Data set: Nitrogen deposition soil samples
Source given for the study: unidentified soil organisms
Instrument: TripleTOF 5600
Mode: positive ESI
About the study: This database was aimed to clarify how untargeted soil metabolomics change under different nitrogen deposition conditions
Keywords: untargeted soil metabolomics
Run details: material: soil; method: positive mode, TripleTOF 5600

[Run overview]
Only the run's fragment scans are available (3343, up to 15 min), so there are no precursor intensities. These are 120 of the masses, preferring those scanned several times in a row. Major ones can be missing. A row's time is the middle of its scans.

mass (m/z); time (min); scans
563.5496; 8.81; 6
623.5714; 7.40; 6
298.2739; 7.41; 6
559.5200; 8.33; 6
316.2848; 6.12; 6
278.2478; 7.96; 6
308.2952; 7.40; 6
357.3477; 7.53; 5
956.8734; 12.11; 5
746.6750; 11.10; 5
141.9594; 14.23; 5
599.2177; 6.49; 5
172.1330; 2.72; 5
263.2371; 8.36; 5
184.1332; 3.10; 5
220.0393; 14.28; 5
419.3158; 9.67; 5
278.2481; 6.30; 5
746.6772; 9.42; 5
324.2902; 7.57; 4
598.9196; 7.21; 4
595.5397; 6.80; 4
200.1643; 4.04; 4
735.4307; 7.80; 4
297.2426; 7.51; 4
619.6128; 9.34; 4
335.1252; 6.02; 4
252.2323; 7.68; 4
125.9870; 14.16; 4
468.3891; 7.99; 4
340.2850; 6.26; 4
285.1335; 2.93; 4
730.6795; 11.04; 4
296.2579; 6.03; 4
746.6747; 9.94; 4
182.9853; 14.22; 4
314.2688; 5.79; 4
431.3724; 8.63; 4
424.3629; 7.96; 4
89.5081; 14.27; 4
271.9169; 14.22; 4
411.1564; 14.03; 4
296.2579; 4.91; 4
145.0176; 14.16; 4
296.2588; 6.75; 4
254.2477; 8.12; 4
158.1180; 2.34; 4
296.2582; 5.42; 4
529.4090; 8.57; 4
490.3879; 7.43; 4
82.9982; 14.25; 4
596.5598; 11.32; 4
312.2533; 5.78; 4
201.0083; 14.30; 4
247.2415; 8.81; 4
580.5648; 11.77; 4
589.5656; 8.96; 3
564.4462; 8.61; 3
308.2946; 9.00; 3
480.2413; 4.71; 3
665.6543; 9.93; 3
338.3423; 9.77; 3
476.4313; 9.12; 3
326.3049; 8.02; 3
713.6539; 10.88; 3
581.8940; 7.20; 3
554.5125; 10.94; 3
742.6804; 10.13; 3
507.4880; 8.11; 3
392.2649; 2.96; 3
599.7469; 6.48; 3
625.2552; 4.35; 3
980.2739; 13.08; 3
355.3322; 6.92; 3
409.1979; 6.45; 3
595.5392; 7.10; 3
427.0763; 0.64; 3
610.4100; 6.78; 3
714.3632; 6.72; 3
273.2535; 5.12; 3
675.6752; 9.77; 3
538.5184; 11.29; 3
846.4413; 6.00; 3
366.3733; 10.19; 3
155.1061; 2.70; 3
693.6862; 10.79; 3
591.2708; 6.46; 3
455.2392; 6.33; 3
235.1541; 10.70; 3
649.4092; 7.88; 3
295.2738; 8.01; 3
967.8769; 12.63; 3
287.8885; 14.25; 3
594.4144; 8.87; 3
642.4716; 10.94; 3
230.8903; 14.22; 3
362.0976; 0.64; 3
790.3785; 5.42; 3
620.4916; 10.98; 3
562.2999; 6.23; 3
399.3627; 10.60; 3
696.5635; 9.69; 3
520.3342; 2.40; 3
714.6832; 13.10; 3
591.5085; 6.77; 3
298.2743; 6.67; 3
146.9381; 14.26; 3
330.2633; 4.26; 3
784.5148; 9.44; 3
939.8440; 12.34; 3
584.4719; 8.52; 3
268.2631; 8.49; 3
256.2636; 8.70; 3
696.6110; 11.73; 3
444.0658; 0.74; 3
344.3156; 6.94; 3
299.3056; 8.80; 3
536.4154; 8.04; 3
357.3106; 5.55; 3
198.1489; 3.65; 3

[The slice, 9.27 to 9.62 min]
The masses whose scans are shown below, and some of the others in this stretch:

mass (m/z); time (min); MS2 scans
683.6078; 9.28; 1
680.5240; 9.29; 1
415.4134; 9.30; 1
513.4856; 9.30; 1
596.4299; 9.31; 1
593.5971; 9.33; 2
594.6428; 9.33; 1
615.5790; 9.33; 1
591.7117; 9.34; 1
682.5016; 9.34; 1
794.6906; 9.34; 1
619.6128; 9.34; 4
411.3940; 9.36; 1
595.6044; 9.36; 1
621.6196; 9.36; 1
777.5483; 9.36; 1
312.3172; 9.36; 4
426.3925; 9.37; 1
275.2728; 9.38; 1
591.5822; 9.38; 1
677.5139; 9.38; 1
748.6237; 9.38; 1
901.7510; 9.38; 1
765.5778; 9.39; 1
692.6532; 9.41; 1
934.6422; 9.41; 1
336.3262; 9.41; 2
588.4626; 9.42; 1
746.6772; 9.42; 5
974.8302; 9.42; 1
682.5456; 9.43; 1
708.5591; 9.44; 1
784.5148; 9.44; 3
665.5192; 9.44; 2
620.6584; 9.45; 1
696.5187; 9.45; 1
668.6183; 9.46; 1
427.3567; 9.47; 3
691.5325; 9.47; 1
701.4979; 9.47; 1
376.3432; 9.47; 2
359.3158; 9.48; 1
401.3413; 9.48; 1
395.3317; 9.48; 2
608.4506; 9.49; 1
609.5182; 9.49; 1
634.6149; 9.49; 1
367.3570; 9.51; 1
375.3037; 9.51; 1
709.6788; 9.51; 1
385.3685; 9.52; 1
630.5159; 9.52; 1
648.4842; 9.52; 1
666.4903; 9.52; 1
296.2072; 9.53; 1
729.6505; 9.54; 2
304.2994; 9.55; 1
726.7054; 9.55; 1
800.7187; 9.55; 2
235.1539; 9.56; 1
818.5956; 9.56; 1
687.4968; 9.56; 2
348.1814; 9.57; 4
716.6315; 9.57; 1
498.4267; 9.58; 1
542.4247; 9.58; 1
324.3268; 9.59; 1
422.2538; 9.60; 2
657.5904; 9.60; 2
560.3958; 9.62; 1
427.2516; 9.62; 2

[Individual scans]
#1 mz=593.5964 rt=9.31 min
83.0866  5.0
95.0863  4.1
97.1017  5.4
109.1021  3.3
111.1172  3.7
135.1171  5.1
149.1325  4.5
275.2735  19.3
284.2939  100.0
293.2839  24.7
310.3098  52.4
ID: Best ion formula, uncertain: C38H77N2O2+.
Assigned peaks:
  83.0866 = C6H11+
  95.0863 = C7H11+
  97.1017 = C7H13+
  135.1171 = C10H15+
  149.1325 = C11H17+
  275.2735 = C20H35+
  284.2939 = C18H38NO+
  293.2839 = C20H37O+
  310.3098 = C20H40NO+

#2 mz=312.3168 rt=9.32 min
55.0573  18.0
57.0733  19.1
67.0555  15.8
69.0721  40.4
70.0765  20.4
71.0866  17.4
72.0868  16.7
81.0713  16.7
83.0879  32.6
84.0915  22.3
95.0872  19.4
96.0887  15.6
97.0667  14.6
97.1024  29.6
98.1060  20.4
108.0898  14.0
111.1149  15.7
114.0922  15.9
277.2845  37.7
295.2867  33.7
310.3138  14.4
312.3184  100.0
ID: Fragments with one fitting formula: 97.1024 C7H13+, 71.0866 C5H11+. Formula: undetermined. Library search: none.

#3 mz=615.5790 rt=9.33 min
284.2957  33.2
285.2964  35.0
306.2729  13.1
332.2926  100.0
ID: Ion C38H76N2NaO2+, likely [M+Na]+ of C38H76N2O2; structure open. Another ion of the same compound would help confirm this.
Assigned peaks:
  284.2957 = C18H38NO+
  332.2926 = C20H39NNaO+

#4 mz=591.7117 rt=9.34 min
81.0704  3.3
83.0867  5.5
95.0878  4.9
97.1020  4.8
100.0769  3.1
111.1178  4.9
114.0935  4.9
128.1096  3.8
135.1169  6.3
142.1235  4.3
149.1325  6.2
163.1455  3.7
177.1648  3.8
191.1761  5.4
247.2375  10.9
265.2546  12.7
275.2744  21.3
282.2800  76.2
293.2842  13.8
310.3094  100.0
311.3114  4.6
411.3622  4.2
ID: Fragments with one fitting formula: 149.1325 C11H17+, 135.1169 C10H15+, 83.0867 C6H11+. Formula: undetermined. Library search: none.

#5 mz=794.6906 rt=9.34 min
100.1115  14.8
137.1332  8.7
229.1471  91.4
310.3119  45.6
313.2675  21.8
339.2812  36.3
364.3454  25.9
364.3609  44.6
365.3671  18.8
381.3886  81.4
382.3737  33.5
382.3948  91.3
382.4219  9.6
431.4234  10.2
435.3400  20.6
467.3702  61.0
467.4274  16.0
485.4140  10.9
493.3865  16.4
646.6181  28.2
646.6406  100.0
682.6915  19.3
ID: Fragments with one fitting formula: 137.1332 C10H17+, 100.1115 C6H14N+. Formula: undetermined. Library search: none.

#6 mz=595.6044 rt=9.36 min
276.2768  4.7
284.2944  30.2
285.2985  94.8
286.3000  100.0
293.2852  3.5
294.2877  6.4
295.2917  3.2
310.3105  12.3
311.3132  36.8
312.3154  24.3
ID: Best ion formula, uncertain: C38H77N2O2+. The selected precursor is its M+2 isotope peak.

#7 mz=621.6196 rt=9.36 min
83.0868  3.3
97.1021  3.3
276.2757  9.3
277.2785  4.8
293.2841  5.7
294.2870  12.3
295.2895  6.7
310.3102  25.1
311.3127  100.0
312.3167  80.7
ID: Best ion formula, uncertain: C40H79N2O2+. The selected precursor is its M+2 isotope peak.

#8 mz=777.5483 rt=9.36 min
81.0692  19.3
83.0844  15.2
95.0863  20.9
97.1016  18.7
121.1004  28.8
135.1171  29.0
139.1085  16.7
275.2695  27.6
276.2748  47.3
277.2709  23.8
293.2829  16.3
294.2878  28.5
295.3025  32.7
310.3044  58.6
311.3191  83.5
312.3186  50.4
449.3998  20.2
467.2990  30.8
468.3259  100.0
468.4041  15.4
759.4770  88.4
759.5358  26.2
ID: Mass differences fit H2O to 759.5358. Fragments with one fitting formula: 135.1171 C10H15+, 97.1016 C7H13+, 95.0863 C7H11+. Formula: undetermined. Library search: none.

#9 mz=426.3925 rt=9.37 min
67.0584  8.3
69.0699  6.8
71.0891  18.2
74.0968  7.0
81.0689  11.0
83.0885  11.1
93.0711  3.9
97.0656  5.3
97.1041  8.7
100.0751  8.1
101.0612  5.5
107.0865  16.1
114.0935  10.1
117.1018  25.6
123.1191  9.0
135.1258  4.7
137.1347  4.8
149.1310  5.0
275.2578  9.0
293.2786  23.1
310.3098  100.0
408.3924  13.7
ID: Best ion formula, uncertain: C26H52NO3+. A better scan would help confirm this.
Assigned peaks:
  69.0699 = C5H9+
  74.0968 = C4H12N+
  81.0689 = C6H9+
  97.0656 = C6H9O+
  100.0751 = C5H10NO+
  107.0865 = C8H11+
  275.2578 = C16H35O3+
  310.3098 = C20H40NO+

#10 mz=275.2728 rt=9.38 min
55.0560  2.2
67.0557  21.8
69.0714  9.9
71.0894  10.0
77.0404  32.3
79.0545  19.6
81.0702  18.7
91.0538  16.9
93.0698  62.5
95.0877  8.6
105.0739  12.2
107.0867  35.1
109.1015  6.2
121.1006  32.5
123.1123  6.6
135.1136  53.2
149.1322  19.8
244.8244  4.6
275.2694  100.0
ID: Fragments with one fitting formula: 149.1322 C11H17+, 109.1015 C8H13+, 107.0867 C8H11+, 93.0698 C7H9+, 91.0538 C7H7+, 81.0702 C6H9+, 79.0545 C6H7+. Possible markers: 91.0538 (benzyl or tropylium). Formula: undetermined. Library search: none.

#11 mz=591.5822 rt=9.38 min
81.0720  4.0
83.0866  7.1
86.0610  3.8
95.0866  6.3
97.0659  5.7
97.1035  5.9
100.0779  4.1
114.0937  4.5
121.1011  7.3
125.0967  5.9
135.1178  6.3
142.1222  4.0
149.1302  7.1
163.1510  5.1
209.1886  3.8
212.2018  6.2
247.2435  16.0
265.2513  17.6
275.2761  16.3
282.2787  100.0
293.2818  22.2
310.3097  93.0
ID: Best ion formula, uncertain: C38H75N2O2+.
Assigned peaks:
  83.0866 = C6H11+
  95.0866 = C7H11+
  97.0659 = C6H9O+
  121.1011 = C9H13+
  125.0967 = C8H13O+
  135.1178 = C10H15+
  212.2018 = C13H26NO+
  247.2435 = C18H31+
  265.2513 = C18H33O+
  282.2787 = C18H36NO+
  310.3097 = C20H40NO+

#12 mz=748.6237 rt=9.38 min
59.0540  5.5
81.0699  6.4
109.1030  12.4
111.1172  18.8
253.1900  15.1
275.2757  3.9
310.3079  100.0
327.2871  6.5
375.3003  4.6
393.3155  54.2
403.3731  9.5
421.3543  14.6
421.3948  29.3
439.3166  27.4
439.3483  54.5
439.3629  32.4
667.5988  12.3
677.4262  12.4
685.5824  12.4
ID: Fragments with one fitting formula: 111.1172 C8H15+, 81.0699 C6H9+. Formula: undetermined. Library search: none.

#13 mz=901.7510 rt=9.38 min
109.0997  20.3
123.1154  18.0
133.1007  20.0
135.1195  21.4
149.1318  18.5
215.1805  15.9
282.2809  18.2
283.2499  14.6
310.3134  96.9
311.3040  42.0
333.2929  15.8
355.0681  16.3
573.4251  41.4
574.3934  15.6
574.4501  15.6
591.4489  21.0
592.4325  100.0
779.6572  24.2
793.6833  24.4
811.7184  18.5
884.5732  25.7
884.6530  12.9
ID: Fragments with one fitting formula: 133.1007 C10H13+. Formula: undetermined. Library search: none.

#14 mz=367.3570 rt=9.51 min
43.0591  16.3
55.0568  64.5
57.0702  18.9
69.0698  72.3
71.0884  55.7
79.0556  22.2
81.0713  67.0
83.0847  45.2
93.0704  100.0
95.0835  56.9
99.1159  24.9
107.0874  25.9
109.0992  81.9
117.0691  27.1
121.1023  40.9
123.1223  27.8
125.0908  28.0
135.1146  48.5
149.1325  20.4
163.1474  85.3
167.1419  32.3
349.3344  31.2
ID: Ion C24H47O2+, likely [M+H]+ of C24H46O2; structure open.

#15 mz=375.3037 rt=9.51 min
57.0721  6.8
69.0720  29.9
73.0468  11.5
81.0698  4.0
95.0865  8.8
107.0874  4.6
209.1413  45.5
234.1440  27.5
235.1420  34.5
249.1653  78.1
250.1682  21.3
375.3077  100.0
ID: Fragments with one fitting formula: 95.0865 C7H11+, 81.0698 C6H9+. Formula: undetermined. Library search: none.

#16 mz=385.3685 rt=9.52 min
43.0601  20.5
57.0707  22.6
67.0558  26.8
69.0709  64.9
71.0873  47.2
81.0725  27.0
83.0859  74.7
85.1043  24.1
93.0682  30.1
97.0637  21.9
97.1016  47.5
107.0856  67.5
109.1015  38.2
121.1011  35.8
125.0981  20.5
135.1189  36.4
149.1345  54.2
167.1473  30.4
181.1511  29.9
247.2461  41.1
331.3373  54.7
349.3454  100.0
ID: Ion C24H49O3+, likely [M+H]+ of C24H48O3; structure open.

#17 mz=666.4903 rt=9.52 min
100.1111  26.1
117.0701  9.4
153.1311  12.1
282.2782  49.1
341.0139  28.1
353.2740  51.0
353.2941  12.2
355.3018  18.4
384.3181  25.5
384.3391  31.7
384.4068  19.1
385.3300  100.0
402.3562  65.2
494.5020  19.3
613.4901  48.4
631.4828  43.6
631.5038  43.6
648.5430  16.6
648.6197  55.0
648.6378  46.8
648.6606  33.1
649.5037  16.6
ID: Fragments with one fitting formula: 117.0701 C9H9+, 100.1111 C6H14N+. Formula: undetermined. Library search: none.

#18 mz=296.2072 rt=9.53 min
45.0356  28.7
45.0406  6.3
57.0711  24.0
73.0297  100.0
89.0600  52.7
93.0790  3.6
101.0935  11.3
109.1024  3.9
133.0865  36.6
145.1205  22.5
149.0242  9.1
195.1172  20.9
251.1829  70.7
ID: Fragments with one fitting formula: 133.0865 C6H13O3+, 89.0600 C4H9O2+. Possible markers: 133.0865 (polyethylene glycol unit), 89.0600 (polyethylene glycol unit). Formula: undetermined. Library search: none.

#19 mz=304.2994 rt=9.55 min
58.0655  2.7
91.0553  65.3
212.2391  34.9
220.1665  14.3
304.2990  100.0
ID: Likely Benzododecinium, CCCCCCCCCCCC[N+](C)(C)Cc1ccccc1 or a close isomer (C21H38N, [M]+). A better scan would help confirm this.
Assigned peaks:
  58.0655 = C3H8N+
  91.0553 = C7H7+
  304.2990 = precursor

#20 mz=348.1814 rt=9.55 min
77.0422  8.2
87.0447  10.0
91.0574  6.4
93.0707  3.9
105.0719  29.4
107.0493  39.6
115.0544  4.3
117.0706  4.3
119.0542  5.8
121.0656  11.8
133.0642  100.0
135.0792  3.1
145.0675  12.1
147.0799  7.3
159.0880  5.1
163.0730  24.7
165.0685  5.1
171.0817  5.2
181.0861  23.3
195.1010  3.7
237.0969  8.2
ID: Ion C19H26NO5+, likely [M+NH4]+ of C19H22O5; structure open.
Ranked candidates for C19H22O5 [M+NH4]+:
  OCC(O)COc1ccc(Cc2ccc(OCC3CO3)cc2)cc1 13%
  OCC(O)COc1ccccc1Cc1ccccc1OCC1CO1 6%
  OCC(O)COc1ccccc1Cc1ccc(OCC2CO2)cc1 5%
  none of these 76%
Assigned peaks:
  87.0447 = C4H7O2+
  107.0493 = C7H7O+
  115.0544 = C9H7+
  117.0706 = C9H9+
  121.0656 = C8H9O+
  133.0642 = C9H9O+
  147.0799 = C10H11O+
  171.0817 = C12H11O+
  181.0861 = C10H13O3+

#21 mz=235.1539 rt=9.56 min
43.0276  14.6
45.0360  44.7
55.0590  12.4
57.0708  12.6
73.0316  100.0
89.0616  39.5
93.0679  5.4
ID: Best ion formula, uncertain: C11H23O5+. Another ion of the same compound would help confirm this. Much of the strong signal is not assigned to this ion.

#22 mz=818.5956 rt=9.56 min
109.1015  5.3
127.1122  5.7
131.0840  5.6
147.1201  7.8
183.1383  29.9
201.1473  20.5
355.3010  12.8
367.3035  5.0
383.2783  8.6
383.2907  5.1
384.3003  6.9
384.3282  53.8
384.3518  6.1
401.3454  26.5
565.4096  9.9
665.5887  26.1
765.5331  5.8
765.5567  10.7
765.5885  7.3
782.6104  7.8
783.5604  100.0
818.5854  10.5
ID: Mass differences fit H2O + NH3 to 783.5604. Fragments with one fitting formula: 109.1015 C8H13+. Formula: undetermined. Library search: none.

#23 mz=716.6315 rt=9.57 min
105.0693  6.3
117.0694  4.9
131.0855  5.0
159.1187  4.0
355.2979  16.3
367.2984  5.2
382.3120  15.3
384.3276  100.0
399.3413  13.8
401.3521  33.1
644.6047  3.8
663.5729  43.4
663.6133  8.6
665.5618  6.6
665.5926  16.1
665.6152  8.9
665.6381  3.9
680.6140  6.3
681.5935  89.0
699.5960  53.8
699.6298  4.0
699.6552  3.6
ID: Mass differences fit H2O + NH3 to 681.5935. Fragments with one fitting formula: 105.0693 C8H9+. Candidate ion formulas, none certain: C42H87NO5P+ 0.16. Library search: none.

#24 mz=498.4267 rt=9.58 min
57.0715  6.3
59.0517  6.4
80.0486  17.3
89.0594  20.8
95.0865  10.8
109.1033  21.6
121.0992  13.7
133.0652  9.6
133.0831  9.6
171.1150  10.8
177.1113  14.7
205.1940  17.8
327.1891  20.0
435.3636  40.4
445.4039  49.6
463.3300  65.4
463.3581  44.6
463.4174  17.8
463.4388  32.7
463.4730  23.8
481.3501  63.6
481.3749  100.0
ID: Fragments with one fitting formula: 95.0865 C7H11+, 89.0594 C4H9O2+. Possible markers: 89.0594 (polyethylene glycol unit). Formula: undetermined. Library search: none.

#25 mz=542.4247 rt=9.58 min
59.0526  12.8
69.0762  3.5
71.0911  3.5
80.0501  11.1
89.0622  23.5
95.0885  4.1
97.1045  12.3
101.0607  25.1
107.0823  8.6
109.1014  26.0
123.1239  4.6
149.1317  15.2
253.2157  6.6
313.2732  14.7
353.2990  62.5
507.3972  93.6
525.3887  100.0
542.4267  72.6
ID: Fragments with one fitting formula: 109.1014 C8H13+, 101.0607 C5H9O2+, 80.0501 C5H6N+. Formula: undetermined. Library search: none.

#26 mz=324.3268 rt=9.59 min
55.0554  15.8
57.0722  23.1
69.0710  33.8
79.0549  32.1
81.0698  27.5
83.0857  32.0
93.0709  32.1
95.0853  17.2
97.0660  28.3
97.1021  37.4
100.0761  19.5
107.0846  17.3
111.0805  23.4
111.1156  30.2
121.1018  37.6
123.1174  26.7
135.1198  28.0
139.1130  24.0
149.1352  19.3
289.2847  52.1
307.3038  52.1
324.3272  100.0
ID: Ion formula C21H42NO+; adduct and structure open.
Assigned peaks:
  55.0554 = C4H7+
  69.0710 = C5H9+
  79.0549 = C6H7+
  81.0698 = C6H9+
  83.0857 = C6H11+
  93.0709 = C7H9+
  95.0853 = C7H11+
  97.0660 = C6H9O+
  97.1021 = C7H13+
  100.0761 = C5H10NO+
  107.0846 = C8H11+
  111.0805 = C7H11O+
  121.1018 = C9H13+
  123.1174 = C9H15+
  324.3272 = precursor

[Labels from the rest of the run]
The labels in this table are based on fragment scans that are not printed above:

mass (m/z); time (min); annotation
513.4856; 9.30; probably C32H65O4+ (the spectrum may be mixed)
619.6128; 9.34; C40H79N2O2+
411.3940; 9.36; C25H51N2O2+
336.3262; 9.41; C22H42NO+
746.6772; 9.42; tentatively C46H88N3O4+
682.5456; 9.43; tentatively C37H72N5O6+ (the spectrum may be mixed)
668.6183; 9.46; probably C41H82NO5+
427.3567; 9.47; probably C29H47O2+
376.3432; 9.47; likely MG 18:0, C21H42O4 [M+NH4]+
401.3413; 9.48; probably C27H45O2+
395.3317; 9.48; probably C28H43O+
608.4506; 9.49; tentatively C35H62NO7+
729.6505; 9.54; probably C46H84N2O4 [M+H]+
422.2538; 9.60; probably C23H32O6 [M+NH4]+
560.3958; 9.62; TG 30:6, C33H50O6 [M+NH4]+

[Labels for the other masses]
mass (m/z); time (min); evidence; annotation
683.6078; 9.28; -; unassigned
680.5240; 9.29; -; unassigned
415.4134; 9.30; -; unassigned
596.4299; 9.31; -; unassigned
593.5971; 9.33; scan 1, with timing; probably [M+H]+ of the molecule that gives 615.5790 (C38H76N2O2)
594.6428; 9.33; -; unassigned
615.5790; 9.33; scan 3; probably C38H76N2O2 [M+Na]+
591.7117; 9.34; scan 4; unassigned
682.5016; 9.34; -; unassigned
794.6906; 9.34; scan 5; unassigned
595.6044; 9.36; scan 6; perhaps an isotope peak of C38H77N2O2+
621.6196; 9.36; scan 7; perhaps an isotope peak of C40H79N2O2+
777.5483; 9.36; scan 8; unassigned
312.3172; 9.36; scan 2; unassigned
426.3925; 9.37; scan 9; tentatively C26H52NO3+
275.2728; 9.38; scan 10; unassigned
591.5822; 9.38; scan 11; tentatively C38H75N2O2+
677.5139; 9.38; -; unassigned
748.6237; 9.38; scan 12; unassigned
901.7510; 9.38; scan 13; unassigned
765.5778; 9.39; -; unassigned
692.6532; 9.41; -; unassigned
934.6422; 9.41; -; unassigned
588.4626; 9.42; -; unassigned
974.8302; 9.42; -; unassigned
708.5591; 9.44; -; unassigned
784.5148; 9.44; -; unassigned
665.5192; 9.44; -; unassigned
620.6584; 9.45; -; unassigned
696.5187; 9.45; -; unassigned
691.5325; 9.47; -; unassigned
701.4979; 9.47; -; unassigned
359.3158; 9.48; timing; probably [M+H]+ of the molecule that gives 376.3432 (likely MG 18:0)
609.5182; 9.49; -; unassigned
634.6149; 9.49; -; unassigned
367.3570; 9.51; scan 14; probably C24H46O2 [M+H]+
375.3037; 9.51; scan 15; unassigned
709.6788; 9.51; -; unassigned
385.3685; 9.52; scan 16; probably C24H48O3 [M+H]+
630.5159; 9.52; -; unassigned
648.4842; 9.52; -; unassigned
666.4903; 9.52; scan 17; unassigned
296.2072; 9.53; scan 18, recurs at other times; unassigned (perhaps background, or a peak's tail)
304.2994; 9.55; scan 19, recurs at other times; likely Benzododecinium or an isomer, C21H38N [M]+, usually a lab contaminant (perhaps background, or a peak's tail)
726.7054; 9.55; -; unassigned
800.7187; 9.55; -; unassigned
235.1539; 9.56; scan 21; tentatively C11H23O5+ (the spectrum may be mixed)
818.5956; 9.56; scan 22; unassigned
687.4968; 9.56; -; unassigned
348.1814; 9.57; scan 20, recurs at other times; probably C19H22O5 [M+NH4]+ (perhaps background, or a peak's tail)
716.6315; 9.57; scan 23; unassigned
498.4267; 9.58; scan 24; unassigned
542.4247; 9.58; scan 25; unassigned
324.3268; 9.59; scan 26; C21H42NO+
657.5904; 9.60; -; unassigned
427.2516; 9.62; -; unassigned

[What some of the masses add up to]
- At 9.33 min, 2 masses probably come from one molecule, C38H76N2O2: 615.5790 [M+Na]+ and 593.5971 [M+H]+.
- At 9.47 min, 2 masses probably come from one molecule, likely MG 18:0 (C21H42O4): 376.3432 [M+NH4]+ and 359.3158 [M+H]+.